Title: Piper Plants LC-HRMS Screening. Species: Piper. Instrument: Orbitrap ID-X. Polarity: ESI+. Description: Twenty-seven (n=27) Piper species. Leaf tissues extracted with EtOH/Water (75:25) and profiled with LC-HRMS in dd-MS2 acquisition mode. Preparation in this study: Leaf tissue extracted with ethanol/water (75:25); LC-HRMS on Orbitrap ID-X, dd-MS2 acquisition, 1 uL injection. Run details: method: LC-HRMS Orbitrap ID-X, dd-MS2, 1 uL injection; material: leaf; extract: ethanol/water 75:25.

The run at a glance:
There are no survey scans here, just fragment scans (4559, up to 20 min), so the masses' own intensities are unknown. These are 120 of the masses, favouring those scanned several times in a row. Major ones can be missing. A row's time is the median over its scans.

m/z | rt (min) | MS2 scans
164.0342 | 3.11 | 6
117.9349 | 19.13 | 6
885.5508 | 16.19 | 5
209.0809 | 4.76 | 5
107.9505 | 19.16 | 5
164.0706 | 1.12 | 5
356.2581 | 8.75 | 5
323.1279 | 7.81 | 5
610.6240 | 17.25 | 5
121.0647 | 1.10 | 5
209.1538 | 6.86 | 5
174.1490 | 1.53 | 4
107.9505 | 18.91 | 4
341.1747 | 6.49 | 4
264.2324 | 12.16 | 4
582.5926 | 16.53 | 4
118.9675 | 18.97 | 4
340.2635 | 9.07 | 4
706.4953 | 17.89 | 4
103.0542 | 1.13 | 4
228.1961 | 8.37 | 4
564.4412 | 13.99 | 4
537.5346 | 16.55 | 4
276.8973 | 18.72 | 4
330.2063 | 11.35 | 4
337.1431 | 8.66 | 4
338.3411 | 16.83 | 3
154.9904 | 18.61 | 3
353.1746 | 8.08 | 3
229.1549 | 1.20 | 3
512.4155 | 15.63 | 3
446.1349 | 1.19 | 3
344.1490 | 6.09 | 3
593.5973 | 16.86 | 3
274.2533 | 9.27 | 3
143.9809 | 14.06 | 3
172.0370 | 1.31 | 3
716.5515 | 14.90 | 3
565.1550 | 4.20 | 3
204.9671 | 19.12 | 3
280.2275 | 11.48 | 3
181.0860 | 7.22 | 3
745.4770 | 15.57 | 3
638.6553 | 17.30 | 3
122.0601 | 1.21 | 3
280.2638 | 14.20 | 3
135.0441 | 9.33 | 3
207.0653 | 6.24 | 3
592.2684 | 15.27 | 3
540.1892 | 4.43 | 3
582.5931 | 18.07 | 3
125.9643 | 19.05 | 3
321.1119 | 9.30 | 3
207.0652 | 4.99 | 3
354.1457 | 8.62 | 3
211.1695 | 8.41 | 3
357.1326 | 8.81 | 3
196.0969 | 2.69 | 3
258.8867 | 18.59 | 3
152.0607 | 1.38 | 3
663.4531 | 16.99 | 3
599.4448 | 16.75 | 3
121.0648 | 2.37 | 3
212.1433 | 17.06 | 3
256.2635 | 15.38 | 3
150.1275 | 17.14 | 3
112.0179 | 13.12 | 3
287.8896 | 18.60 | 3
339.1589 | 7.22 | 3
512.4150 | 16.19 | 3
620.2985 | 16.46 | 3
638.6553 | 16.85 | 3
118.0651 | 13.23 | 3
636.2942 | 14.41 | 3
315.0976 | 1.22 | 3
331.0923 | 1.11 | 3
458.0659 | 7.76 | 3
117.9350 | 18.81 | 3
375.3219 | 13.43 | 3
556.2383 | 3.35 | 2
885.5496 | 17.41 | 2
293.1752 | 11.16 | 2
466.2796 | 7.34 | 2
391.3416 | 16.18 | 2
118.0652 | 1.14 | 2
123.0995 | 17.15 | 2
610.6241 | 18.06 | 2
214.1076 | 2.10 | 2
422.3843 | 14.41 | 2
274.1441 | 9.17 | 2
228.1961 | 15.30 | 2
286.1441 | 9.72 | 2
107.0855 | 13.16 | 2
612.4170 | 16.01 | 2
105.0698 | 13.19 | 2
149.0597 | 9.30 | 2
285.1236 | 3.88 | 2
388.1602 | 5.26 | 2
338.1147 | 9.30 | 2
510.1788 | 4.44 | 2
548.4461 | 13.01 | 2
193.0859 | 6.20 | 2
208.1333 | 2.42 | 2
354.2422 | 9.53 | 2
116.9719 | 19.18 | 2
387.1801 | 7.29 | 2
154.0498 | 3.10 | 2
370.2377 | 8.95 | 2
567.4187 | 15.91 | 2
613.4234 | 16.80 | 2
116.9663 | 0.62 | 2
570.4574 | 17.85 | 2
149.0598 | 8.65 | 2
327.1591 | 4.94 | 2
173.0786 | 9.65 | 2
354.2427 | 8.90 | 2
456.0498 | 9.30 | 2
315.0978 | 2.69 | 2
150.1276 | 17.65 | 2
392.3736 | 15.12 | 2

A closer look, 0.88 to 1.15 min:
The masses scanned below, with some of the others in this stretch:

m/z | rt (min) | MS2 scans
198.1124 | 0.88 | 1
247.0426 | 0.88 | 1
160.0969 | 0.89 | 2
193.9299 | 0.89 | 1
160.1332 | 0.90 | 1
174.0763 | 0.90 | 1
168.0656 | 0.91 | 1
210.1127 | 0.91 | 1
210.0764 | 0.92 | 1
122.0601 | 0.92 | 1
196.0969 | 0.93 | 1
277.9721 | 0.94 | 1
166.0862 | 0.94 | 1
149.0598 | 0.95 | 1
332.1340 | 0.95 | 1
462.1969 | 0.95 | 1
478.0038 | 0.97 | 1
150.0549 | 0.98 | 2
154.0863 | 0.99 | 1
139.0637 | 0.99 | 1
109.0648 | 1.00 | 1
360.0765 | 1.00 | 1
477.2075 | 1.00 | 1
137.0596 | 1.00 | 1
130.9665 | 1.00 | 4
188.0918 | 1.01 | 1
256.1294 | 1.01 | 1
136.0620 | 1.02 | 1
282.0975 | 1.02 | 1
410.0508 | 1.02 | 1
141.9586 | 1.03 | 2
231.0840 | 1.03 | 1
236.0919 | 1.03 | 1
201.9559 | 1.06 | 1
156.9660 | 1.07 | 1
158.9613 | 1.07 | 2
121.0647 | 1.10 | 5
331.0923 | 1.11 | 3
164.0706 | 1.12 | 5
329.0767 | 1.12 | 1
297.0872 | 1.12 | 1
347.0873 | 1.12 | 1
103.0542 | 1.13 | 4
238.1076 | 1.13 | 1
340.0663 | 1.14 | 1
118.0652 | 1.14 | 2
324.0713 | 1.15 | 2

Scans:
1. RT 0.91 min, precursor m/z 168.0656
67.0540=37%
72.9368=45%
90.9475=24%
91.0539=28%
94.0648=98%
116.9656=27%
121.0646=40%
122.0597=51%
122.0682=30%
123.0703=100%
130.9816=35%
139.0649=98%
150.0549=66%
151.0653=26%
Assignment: Likely formula C8H9NO3 ([M+H]+, ion C8H10NO3+). Much of the strong signal is not assigned to this ion.

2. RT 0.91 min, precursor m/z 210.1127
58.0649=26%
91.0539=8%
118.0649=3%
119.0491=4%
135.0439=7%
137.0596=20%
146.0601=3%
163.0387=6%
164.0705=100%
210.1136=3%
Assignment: Composition C11H16NO3+; not identified further.
Annotated peaks: 58.0649: C3H8N+ | 91.0539: C7H7+ | 135.0439: C8H7O2+ | 137.0596: C8H9O2+ | 164.0705: C9H10NO2+ | 210.1136: C11H16NO3+ precursor

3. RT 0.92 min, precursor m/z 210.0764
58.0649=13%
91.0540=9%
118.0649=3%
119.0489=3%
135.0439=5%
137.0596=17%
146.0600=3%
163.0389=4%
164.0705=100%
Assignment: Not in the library, but it fragments like 3-Hydroxyphenylalanine (NC(Cc1cccc(O)c1)C(=O)O) offset by +27.9949 = +CO. Ion C10H12NO4+, neutral C10H11NO4. The link is tentative.
Annotated peaks: 91.0540: C7H7+ | 118.0649: C8H8N+ | 119.0489: C8H7O+ | 135.0439: C8H7O2+ | 137.0596: C8H9O2+ | 146.0600: C9H8NO+ | 164.0705: C9H10NO2+

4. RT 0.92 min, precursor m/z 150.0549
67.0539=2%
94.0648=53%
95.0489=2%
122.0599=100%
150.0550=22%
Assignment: Composition C8H8NO2+; not identified further. Likely class: Pyridines and derivatives.
Annotated peaks: 94.0648: C6H8N+ | 122.0599: C7H8NO+ | 150.0550: C8H8NO2+ precursor

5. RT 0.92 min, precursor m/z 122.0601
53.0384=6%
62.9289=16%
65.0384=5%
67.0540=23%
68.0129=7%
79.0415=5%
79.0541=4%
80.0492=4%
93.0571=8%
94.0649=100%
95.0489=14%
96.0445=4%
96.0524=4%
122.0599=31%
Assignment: Composition C7H8NO+; not identified further.
Annotated peaks: 53.0384: C4H5+ | 65.0384: C5H5+ | 67.0540: C5H7+ | 68.0129: C3H2NO+ | 80.0492: C5H6N+ | 94.0649: C6H8N+ | 95.0489: C6H7O+ | 122.0599: C7H8NO+ precursor

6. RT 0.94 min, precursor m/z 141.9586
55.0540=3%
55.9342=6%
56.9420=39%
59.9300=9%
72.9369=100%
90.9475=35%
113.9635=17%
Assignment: Likely inorganic or metal-containing ion.

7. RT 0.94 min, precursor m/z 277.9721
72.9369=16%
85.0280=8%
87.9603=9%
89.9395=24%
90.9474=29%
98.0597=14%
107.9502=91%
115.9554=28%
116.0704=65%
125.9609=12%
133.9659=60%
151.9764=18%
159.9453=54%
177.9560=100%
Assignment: Likely inorganic or metal-containing ion.

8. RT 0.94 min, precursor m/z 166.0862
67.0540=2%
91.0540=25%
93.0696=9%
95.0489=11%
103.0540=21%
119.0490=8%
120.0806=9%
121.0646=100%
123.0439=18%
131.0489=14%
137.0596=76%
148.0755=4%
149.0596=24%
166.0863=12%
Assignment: Composition C9H12NO2+; not identified further.
Annotated peaks: 91.0540: C7H7+ | 93.0696: C7H9+ | 95.0489: C6H7O+ | 103.0540: C8H7+ | 119.0490: C8H7O+ | 120.0806: C8H10N+ | 121.0646: C8H9O+ | 123.0439: C7H7O2+ | 131.0489: C9H7O+ | 137.0596: C8H9O2+ | 149.0596: C9H9O2+ | 166.0863: C9H12NO2+ precursor

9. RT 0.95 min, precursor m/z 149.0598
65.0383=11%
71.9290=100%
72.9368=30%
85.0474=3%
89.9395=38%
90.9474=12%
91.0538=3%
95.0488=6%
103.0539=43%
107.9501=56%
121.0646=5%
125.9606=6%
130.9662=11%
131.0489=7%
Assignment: Ion formula probably C9H9O2+. Much of the strong signal is not assigned to this ion.

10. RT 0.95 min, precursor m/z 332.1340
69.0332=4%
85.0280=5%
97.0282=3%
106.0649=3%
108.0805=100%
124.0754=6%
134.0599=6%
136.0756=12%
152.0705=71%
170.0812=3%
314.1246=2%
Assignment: Composition C14H22NO8+; not identified further.
Annotated peaks: 85.0280: C4H5O2+ | 108.0805: C7H10N+ | 124.0754: C7H10NO+ | 134.0599: C8H8NO+ | 136.0756: C8H10NO+ | 152.0705: C8H10NO2+

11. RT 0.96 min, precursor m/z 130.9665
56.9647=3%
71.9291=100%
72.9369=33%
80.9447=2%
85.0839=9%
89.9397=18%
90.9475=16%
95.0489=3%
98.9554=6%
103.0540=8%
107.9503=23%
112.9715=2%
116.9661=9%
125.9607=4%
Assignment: Likely inorganic or metal-containing ion.

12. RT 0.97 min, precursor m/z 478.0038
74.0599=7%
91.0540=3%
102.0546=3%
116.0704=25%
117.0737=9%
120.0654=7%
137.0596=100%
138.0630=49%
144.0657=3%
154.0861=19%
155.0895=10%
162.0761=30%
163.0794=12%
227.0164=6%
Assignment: Ion formula probably C19H19Cl3NO5S+.
Annotated peaks: 74.0599: C3H8NO+ | 116.0704: C5H10NO2+ | 120.0654: C4H10NO3+ | 137.0596: C8H9O2+ | 154.0861: C8H12NO2+ | 162.0761: C6H12NO4+ | 227.0164: C13H7O2S+

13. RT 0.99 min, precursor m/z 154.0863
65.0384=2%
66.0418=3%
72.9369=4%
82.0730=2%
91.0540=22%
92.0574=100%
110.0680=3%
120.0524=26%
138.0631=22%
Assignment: Composition C8H12NO2+; not identified further. Much of the strong signal is not assigned to this ion.

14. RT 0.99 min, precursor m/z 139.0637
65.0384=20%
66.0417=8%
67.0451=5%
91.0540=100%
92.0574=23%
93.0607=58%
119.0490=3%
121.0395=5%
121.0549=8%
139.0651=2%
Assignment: Small ions: 91.0540 C7H7+, 65.0384 C5H5+. No confident formula. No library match.

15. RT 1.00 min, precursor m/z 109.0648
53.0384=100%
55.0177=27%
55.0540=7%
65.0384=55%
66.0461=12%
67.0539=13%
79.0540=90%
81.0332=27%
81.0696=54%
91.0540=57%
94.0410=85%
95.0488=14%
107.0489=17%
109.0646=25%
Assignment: Likely formula C7H8O ([M+H]+, ion C7H9O+).
Annotated peaks: 53.0384: C4H5+ | 55.0177: C3H3O+ | 55.0540: C4H7+ | 65.0384: C5H5+ | 67.0539: C5H7+ | 79.0540: C6H7+ | 81.0332: C5H5O+ | 81.0696: C6H9+ | 91.0540: C7H7+ | 94.0410: C6H6O+• | 95.0488: C6H7O+ | 109.0646: C7H9O+ precursor

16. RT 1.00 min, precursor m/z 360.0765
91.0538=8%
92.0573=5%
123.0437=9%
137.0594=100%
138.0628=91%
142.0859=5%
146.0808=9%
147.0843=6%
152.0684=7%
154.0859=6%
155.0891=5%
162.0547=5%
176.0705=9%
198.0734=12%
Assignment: Small ions: 154.0859 C8H12NO2+, 146.0808 C6H12NO3+, 142.0859 C7H12NO2+, 123.0437 C7H7O2+, 91.0538 C7H7+. No confident formula. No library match.

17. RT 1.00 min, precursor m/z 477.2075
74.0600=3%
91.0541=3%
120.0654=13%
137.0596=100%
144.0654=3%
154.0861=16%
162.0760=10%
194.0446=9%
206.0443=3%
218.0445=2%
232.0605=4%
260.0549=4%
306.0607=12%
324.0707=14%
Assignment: Small ions: 162.0760 C6H12NO4+, 154.0861 C8H12NO2+, 137.0596 C8H9O2+, 120.0654 C4H10NO3+. No confident formula. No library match.

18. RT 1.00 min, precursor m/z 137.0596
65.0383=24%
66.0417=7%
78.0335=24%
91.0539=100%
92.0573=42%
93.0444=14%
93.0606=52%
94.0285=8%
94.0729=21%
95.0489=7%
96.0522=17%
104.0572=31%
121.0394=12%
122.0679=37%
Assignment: Likely formula C8H8O2 ([M+H]+, ion C8H9O2+). Much of the strong signal is not assigned to this ion.

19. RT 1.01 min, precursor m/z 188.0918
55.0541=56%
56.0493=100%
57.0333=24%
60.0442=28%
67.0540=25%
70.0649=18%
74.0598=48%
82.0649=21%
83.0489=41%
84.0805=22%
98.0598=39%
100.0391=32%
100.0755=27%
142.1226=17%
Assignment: Composition C8H14NO4+; not identified further.
Annotated peaks: 55.0541: C4H7+ | 56.0493: C3H6N+ | 57.0333: C3H5O+ | 60.0442: C2H6NO+ | 67.0540: C5H7+ | 70.0649: C4H8N+ | 74.0598: C3H8NO+ | 82.0649: C5H8N+ | 83.0489: C5H7O+ | 84.0805: C5H10N+ | 98.0598: C5H8NO+ | 100.0391: C4H6NO2+ | 100.0755: C5H10NO+

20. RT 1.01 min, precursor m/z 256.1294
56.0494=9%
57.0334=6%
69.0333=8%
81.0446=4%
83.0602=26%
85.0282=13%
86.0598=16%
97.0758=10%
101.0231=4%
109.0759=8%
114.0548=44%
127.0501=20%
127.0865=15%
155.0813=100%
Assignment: Likely formula C11H17N3O4 ([M+H]+, ion C11H18N3O4+). Likely class: Carboxylic acids and derivatives.
Annotated peaks: 56.0494: C3H6N+ | 57.0334: C3H5O+ | 69.0333: C4H5O+ | 81.0446: C4H5N2+ | 83.0602: C4H7N2+ | 85.0282: C4H5O2+ | 86.0598: C4H8NO+ | 97.0758: C5H9N2+ | 109.0759: C6H9N2+ | 114.0548: C5H8NO2+ | 127.0501: C5H7N2O2+ | 127.0865: C6H11N2O+ | 155.0813: C7H11N2O2+

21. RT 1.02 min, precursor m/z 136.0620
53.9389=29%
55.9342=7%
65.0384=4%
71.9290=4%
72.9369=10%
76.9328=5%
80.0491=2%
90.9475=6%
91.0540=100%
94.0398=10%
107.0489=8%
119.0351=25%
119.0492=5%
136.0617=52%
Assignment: Composition C5H6N5+; not identified further. Much of the strong signal is not assigned to this ion.

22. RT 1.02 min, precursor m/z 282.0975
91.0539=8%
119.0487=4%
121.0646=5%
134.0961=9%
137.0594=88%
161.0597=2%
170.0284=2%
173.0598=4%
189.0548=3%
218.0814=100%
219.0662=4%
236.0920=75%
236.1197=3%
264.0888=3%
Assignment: Likely formula C13H15NO6 ([M+H]+, ion C13H16NO6+).
Annotated peaks: 91.0539: C7H7+ | 121.0646: C8H9O+ | 134.0961: C9H12N+ | 137.0594: C8H9O2+ | 218.0814: C12H12NO3+ | 236.0920: C12H14NO4+
Candidates for C13H15NO6 [M+H]+, with the chance of each: O=C(O)CCC(=NCCc1ccc(O)c(O)c1)C(=O)O (in silico) 9% | O=C(O)C(Cc1ccc(O)c(O)c1)N1CC(O)CC1=O 8% | O=C(CCC(=O)C(=O)O)NCCc1ccc(O)c(O)c1 (in silico) 4% | C=CC1=C(C=CO)C(=O)N(C(CCC(=O)O)C(=O)O)C1 3% | none of these 76%

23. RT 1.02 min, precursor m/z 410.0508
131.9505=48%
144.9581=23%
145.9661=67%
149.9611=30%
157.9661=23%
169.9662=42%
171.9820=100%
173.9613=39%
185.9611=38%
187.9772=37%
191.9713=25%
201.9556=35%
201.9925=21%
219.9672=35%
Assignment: Likely inorganic or metal-containing ion.

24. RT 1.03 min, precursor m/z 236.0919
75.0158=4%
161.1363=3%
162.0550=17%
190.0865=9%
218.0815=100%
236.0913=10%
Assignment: Composition C12H14NO4+; not identified further.
Annotated peaks: 162.0550: C9H8NO2+ | 190.0865: C11H12NO2+ | 218.0815: C12H12NO3+ | 236.0913: C12H14NO4+ precursor

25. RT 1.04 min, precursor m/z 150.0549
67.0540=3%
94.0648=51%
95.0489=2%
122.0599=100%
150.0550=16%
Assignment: Composition C8H8NO2+; not identified further.
Annotated peaks: 94.0648: C6H8N+ | 122.0599: C7H8NO+ | 150.0550: C8H8NO2+ precursor

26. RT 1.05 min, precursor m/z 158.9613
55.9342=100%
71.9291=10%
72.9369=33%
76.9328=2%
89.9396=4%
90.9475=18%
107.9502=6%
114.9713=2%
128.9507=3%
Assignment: Likely salt cluster ion.

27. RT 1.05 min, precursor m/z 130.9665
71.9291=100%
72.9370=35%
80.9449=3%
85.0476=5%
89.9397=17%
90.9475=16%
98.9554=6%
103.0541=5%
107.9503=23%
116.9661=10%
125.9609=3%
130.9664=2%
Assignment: Likely inorganic or metal-containing ion.

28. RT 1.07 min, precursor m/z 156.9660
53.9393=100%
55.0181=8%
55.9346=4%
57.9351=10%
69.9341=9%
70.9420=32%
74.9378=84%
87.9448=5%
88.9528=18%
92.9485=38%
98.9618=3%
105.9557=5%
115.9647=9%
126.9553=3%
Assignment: Likely inorganic or metal-containing ion.

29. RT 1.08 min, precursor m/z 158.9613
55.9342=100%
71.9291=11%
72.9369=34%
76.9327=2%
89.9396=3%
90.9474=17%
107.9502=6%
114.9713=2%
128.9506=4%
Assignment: Likely inorganic or metal-containing ion.

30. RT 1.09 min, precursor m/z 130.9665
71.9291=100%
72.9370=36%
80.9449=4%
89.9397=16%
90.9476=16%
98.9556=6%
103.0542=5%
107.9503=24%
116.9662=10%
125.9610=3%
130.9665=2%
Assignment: Likely inorganic or metal-containing ion.

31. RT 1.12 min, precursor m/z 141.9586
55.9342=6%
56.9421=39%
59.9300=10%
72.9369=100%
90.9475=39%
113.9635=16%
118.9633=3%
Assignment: Likely inorganic or metal-containing ion.

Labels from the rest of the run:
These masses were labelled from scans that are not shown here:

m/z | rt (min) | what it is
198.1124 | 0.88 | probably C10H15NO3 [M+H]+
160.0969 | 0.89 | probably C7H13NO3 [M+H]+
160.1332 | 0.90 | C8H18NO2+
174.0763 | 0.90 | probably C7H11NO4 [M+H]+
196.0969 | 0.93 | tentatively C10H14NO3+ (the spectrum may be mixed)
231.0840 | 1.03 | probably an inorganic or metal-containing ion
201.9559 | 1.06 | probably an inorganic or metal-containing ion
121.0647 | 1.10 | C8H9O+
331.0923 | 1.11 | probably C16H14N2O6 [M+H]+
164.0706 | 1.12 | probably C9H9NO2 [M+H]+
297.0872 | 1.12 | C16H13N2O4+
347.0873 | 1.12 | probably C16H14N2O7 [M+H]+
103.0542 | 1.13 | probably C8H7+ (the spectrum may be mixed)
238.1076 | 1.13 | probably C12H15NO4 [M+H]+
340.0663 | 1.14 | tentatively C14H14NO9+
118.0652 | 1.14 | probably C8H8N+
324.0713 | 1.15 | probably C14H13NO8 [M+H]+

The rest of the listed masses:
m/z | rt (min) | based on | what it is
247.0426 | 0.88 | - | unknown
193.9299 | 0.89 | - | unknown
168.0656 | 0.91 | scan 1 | probably C8H9NO3 [M+H]+ (the spectrum may be mixed)
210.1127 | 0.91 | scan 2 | C11H16NO3+
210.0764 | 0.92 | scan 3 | C10H12NO4+
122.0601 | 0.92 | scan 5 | C7H8NO+
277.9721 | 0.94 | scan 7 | probably an inorganic or metal-containing ion
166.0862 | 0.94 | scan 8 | C9H12NO2+
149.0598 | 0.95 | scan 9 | tentatively C9H9O2+ (the spectrum may be mixed)
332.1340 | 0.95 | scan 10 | C14H22NO8+
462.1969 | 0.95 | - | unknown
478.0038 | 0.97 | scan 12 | tentatively C19H19Cl3NO5S+
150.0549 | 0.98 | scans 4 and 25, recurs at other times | C8H8NO2+ (perhaps background, or a peak's tail)
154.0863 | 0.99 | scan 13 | probably C8H12NO2+ (the spectrum may be mixed)
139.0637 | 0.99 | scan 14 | unknown
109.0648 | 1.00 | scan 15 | probably C7H8O [M+H]+
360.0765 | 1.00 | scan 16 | unknown
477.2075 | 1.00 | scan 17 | unknown
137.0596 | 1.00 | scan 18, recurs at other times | probably C8H8O2 [M+H]+ (the spectrum may be mixed) (perhaps background, or a peak's tail)
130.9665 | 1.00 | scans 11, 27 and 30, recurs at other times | probably an inorganic or metal-containing ion (perhaps background, or a peak's tail)
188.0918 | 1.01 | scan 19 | C8H14NO4+
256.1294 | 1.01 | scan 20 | probably C11H17N3O4 [M+H]+
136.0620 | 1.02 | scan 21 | probably C5H6N5+ (the spectrum may be mixed)
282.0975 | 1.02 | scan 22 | probably C13H15NO6 [M+H]+
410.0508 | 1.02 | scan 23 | probably an inorganic or metal-containing ion
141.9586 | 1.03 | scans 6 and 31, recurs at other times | probably an inorganic or metal-containing ion (perhaps background, or a peak's tail)
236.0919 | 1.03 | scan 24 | C12H14NO4+
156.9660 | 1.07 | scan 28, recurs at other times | probably an inorganic or metal-containing ion (perhaps background, or a peak's tail)
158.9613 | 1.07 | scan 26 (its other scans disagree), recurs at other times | probably a salt cluster ion (perhaps background, or a peak's tail)
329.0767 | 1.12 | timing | probably [M+H-H2O]+ of the molecule that gives 347.0873 (C16H14N2O7)

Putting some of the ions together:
- At 1.12 min, 2 masses probably come from one molecule, C16H14N2O7: 347.0873 [M+H]+ and 329.0767 [M+H-H2O]+.